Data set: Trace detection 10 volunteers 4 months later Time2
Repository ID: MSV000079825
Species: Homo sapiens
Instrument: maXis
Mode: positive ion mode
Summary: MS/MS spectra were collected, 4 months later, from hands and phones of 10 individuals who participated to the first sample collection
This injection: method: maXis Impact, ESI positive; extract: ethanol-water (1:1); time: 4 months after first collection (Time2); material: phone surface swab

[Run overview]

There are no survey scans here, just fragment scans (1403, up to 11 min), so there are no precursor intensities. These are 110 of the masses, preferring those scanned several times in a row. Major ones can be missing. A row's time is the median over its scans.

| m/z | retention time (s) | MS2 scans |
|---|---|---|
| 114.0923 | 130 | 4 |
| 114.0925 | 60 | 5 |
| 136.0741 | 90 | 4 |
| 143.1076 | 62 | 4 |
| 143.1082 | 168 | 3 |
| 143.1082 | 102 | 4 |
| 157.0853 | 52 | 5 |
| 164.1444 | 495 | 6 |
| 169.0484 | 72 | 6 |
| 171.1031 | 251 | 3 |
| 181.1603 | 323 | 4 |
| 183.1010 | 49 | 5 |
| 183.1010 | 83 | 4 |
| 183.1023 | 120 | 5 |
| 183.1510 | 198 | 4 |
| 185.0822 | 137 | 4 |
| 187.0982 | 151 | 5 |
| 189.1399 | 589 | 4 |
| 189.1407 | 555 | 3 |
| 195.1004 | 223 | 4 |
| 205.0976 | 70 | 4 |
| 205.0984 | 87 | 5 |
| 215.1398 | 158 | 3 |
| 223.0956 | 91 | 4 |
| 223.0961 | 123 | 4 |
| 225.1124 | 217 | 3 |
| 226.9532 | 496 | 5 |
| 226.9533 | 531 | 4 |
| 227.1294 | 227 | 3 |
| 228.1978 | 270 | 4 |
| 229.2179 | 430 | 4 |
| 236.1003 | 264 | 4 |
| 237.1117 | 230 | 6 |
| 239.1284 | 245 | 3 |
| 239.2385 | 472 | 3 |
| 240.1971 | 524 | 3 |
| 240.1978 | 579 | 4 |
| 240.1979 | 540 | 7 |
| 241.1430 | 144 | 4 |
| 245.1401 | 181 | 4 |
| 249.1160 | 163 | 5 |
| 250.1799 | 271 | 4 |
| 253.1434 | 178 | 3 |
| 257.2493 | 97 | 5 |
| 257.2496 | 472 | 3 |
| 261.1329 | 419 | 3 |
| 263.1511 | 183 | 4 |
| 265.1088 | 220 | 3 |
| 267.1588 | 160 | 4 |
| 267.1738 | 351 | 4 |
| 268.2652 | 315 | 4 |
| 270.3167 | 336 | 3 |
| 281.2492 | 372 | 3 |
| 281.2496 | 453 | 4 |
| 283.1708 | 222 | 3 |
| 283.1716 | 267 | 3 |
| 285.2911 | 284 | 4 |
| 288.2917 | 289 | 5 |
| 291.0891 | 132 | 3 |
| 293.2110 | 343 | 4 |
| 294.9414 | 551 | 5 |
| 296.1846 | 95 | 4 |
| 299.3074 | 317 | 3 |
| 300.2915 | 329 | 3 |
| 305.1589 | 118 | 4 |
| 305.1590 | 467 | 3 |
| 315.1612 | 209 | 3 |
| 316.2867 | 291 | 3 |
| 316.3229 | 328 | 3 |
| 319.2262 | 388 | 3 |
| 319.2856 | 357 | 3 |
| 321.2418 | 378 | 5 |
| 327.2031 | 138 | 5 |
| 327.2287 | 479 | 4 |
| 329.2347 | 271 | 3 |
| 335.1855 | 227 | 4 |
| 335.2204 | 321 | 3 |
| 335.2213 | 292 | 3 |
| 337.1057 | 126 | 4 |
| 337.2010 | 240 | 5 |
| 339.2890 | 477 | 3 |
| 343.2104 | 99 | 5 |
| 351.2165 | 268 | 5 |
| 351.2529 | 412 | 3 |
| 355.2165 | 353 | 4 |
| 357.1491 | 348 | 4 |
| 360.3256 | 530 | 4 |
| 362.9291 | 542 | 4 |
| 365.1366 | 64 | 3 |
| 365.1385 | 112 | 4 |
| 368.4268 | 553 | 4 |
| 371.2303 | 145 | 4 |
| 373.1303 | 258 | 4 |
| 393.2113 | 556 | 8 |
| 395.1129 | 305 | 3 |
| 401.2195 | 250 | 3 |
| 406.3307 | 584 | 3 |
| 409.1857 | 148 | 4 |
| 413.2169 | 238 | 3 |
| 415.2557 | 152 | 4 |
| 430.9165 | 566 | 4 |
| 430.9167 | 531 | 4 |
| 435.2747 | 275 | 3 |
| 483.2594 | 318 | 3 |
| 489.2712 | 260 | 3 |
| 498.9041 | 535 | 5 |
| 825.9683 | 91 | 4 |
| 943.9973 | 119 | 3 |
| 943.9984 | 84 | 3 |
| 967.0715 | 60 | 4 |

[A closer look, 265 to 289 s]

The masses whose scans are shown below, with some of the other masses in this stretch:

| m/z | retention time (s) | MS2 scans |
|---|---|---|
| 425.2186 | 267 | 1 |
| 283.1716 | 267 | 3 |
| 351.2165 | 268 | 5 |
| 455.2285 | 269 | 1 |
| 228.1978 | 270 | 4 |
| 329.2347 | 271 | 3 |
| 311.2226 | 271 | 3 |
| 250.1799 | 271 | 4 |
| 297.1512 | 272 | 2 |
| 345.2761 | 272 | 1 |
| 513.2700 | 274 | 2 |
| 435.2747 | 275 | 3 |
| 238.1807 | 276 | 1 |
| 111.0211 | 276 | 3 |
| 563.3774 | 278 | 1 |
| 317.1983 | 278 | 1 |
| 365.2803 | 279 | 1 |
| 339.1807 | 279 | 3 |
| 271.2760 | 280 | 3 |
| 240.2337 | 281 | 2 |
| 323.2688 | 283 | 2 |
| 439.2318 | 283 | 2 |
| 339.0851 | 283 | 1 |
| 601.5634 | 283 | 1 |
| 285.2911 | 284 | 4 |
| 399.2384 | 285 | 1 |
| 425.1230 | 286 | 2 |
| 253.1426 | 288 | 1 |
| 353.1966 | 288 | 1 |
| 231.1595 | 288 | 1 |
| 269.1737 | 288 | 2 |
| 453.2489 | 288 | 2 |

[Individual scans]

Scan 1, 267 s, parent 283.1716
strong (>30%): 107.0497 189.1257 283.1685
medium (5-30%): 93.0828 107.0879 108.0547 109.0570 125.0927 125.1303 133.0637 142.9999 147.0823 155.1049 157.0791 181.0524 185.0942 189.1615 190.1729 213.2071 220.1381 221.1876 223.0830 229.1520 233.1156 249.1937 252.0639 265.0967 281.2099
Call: Ion formula probably C19H23O2+. (p = 0.54).
Assigned peaks: 283.1685: C19H23O2+ precursor; 189.1257: C13H17O+ (loss of C6H6O); 185.0942: C13H13O+ (loss of C6H10O); 155.1049: C9H15O2+; 133.0637: C9H9O+; 107.0497: C7H7O+

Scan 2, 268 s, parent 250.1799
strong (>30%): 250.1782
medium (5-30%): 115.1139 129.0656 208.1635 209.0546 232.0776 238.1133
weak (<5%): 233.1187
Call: Ion formula probably C15H24NO2+. A better scan would help confirm this.

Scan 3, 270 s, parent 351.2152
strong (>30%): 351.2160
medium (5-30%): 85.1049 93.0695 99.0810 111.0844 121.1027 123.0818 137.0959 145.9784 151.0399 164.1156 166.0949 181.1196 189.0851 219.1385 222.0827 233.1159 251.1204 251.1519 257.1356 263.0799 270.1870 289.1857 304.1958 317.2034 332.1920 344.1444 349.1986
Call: Ion formula probably C20H31O5+.

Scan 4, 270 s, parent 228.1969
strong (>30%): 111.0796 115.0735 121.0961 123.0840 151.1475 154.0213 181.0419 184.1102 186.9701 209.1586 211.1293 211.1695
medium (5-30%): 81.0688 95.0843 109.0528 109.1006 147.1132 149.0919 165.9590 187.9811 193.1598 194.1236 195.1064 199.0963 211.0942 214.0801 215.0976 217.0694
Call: Ion formula probably C13H26NO2+. Some main peaks are unassigned, so the spectrum may be mixed.

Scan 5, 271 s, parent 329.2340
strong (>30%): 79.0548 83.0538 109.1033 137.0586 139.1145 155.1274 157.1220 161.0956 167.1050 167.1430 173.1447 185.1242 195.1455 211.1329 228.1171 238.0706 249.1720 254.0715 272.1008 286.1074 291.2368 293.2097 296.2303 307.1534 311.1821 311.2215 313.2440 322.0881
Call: Ion formula probably C18H33O5+. A better scan would help confirm this. Some main peaks are unassigned, so the spectrum may be mixed.

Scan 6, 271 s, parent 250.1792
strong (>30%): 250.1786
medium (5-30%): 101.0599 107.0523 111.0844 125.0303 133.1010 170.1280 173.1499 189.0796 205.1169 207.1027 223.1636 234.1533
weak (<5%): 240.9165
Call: Ion formula probably C15H24NO2+. A better scan would help confirm this.

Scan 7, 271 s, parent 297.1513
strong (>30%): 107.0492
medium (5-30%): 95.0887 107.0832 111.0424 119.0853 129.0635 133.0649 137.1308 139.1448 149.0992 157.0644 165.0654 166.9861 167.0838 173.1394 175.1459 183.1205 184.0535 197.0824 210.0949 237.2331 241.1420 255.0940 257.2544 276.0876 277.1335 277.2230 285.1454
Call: C19H21O3+; most likely C19H20O3 as [M+H]+. No structure assigned. (p = 0.78).
Assigned peaks: 167.0838: C13H11+; 157.0644: C11H9O+; 133.0649: C9H9O+; 119.0853: C9H11+; 111.0424: C6H7O2+; 107.0492: C7H7O+
Structure candidates for C19H20O3 [M+H]+, most likely first: 0.25 Platyphyllenone, O=C(C=CCCc1ccc(O)cc1)CCc1ccc(O)cc1; 0.75 other

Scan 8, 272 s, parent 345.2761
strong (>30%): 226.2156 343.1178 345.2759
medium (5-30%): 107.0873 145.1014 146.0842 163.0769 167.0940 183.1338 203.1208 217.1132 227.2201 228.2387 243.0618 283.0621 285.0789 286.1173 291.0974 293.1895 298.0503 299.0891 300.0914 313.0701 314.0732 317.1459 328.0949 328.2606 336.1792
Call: [M+H]+ of C18H36N2O4; a weak lead is CCCCCCCCCCCC(=O)NCCN(CCO)CC(=O)O or something close to it.

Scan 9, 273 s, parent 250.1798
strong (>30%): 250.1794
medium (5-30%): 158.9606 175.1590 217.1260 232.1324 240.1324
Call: Ion formula probably C15H24NO2+. A better scan would help confirm this.

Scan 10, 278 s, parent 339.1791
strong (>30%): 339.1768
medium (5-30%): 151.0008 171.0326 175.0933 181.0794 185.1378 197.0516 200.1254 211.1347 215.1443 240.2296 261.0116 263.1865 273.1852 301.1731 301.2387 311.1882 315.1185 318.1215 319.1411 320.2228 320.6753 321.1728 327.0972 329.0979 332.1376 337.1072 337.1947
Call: Ion formula probably C16H28NaO6+. This ion alone may not settle the call.

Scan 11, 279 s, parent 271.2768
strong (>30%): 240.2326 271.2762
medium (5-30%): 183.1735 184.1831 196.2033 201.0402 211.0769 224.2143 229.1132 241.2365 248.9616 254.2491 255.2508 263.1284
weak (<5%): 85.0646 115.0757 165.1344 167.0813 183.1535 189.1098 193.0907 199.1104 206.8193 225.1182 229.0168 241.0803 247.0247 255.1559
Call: [M+H]+ of C16H34N2O; a weak lead is putrescine-C12:0, CCCCCCCCCCCC(=O)NCCCCN or something close to it. (p = 0.57).
Assigned peaks: 271.2762: C16H35N2O+ precursor; 254.2491: C16H32NO+ (loss of NH3); 240.2326: C15H30NO+ (loss of CH5N); 183.1735: C12H23O+ (loss of C4H12N2); 85.0646: C5H9O+

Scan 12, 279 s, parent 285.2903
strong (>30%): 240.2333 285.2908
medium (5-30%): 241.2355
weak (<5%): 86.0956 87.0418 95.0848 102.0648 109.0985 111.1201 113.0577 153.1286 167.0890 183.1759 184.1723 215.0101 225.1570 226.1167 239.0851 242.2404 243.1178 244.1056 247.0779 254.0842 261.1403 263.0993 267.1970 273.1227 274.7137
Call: Ion formula probably C17H37N2O+. (p = 0.57).
Assigned peaks: 285.2908: C17H37N2O+ precursor; 240.2333: C15H30NO+ (loss of C2H7N); 86.0956: C5H12N+
Structure candidates for C17H36N2O [M+H]+, most likely first: 0.14 N-[2-(dimethylamino)ethyl]tridecanamide, CCCCCCCCCCCCC(=O)NCCN(C)C; 0.10 N-[3-(Dimethylamino)propyl]dodecanamide, CCCCCCCCCCCC(=O)NCCCN(C)C; 0.06 N-[3-(ethylamino)propyl]dodecanamide, CCCCCCCCCCCC(=O)NCCCNCC; 0.70 other

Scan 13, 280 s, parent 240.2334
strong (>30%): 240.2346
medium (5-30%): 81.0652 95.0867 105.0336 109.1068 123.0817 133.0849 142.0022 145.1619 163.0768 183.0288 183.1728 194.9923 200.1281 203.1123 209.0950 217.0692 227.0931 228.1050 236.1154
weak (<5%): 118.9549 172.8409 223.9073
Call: Ion formula probably C15H30NO+. May be an in-source fragment.

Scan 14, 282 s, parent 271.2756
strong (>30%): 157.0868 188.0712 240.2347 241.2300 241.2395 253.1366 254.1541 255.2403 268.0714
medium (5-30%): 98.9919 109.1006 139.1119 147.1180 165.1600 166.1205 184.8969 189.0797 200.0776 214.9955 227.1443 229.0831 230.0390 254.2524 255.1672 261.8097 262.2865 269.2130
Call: Ion formula probably C16H35N2O+. A better scan would help confirm this.

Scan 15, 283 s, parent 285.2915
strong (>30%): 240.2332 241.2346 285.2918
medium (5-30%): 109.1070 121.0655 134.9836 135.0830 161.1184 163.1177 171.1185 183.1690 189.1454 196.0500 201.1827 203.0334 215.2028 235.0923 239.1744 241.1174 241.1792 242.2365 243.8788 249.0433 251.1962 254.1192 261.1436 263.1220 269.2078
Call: C17H37N2O+; most likely C17H36N2O as [M+H]+. No structure assigned. A better scan would help confirm this. (p = 0.74).
Assigned peaks: 285.2918: C17H37N2O+ precursor; 240.2332: C15H30NO+ (loss of C2H7N)

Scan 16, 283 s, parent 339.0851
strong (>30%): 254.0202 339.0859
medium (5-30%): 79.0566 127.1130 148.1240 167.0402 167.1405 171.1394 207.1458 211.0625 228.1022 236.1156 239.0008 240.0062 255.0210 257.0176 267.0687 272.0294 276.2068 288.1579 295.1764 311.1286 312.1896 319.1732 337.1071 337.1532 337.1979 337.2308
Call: Ion formula probably C17H16NaO6+.

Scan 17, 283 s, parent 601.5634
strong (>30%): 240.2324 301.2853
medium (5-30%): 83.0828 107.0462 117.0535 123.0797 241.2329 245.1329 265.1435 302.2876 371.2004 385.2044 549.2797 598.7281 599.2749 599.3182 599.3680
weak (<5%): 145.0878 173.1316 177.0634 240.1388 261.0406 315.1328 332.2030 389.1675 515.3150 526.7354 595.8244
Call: Ion formula probably C34H73N4O4+. This ion alone may not settle the call. (p = 0.64).
Assigned peaks: 240.2324: C15H30NO+; 173.1316: C13H17+; 123.0797: C8H11O+; 117.0535: C5H9O3+; 107.0462: C2H7N2O3+

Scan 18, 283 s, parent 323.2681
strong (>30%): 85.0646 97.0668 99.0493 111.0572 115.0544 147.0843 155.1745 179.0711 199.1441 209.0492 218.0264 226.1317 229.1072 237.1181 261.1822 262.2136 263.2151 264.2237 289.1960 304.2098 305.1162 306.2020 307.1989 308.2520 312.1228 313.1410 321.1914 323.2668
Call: Ion formula probably C17H36N2NaO2+. This ion alone may not settle the call. Some main peaks are unassigned, so the spectrum may be mixed.

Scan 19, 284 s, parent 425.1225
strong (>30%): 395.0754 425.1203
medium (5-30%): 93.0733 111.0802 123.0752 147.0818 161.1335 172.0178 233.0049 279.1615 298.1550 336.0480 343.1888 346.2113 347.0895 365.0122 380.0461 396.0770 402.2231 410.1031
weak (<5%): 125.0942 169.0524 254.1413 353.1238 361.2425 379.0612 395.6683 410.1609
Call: Ion formula probably C21H22NaO8+.

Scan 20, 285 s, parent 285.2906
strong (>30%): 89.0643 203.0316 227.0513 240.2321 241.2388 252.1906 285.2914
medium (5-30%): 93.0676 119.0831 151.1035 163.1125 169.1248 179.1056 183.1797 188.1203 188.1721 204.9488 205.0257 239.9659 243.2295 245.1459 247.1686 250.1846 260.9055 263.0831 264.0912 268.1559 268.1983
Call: Ion formula probably C17H37N2O+. A better scan would help confirm this. Some main peaks are unassigned, so the spectrum may be mixed.

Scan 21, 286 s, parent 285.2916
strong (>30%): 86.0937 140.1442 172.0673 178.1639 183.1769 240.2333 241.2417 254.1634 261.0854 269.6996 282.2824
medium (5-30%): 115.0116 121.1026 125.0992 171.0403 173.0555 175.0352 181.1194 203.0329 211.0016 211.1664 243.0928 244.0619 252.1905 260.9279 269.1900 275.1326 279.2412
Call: Ion formula probably C17H37N2O+. A better scan would help confirm this. Some main peaks are unassigned, so the spectrum may be mixed.

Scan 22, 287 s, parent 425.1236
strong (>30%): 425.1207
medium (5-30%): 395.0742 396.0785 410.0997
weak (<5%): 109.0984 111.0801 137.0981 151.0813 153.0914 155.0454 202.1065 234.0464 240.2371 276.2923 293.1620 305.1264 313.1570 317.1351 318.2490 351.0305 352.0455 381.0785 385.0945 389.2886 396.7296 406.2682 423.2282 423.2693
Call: Ion formula probably C21H22NaO8+. (p = 0.79).
Assigned peaks: 425.1207: C21H22NaO8+ precursor; 395.0742: C19H16NaO8+ (loss of C2H6); 155.0454: C9H8NaO+; 153.0914: C9H13O2+; 111.0801: C7H11O+

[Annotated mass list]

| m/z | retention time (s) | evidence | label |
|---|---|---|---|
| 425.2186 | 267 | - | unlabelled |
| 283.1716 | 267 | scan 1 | tentatively C19H23O2+ |
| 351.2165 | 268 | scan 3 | tentatively C20H31O5+ |
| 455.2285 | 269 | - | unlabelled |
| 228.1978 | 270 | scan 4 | tentatively C13H26NO2+ (the spectrum may be mixed) |
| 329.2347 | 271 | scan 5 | tentatively C18H33O5+ (the spectrum may be mixed) |
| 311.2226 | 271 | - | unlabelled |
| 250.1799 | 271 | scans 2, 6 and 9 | tentatively C15H24NO2+ |
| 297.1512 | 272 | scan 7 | probably C19H20O3 [M+H]+ |
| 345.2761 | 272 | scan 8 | tentatively CCCCCCCCCCCC(=O)NCCN(CCO)CC(=O)O or an isomer, C18H36N2O4 [M+H]+, usually a lab contaminant |
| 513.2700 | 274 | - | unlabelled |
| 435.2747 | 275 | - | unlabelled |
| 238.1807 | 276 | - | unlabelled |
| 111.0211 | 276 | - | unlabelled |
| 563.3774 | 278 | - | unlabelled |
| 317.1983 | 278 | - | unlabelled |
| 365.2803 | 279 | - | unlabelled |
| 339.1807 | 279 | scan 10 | tentatively C16H28NaO6+ |
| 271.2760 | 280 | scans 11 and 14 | tentatively putrescine-C12:0 or an isomer, C16H34N2O [M+H]+ |
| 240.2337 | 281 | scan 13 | tentatively C15H30NO+ |
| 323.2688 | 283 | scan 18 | tentatively C17H36N2NaO2+ (the spectrum may be mixed) |
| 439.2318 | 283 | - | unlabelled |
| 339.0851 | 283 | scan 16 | tentatively C17H16NaO6+ |
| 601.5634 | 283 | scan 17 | tentatively C34H73N4O4+ |
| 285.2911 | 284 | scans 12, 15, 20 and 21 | probably C17H36N2O [M+H]+ |
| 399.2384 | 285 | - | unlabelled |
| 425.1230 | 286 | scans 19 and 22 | tentatively C21H22NaO8+ |
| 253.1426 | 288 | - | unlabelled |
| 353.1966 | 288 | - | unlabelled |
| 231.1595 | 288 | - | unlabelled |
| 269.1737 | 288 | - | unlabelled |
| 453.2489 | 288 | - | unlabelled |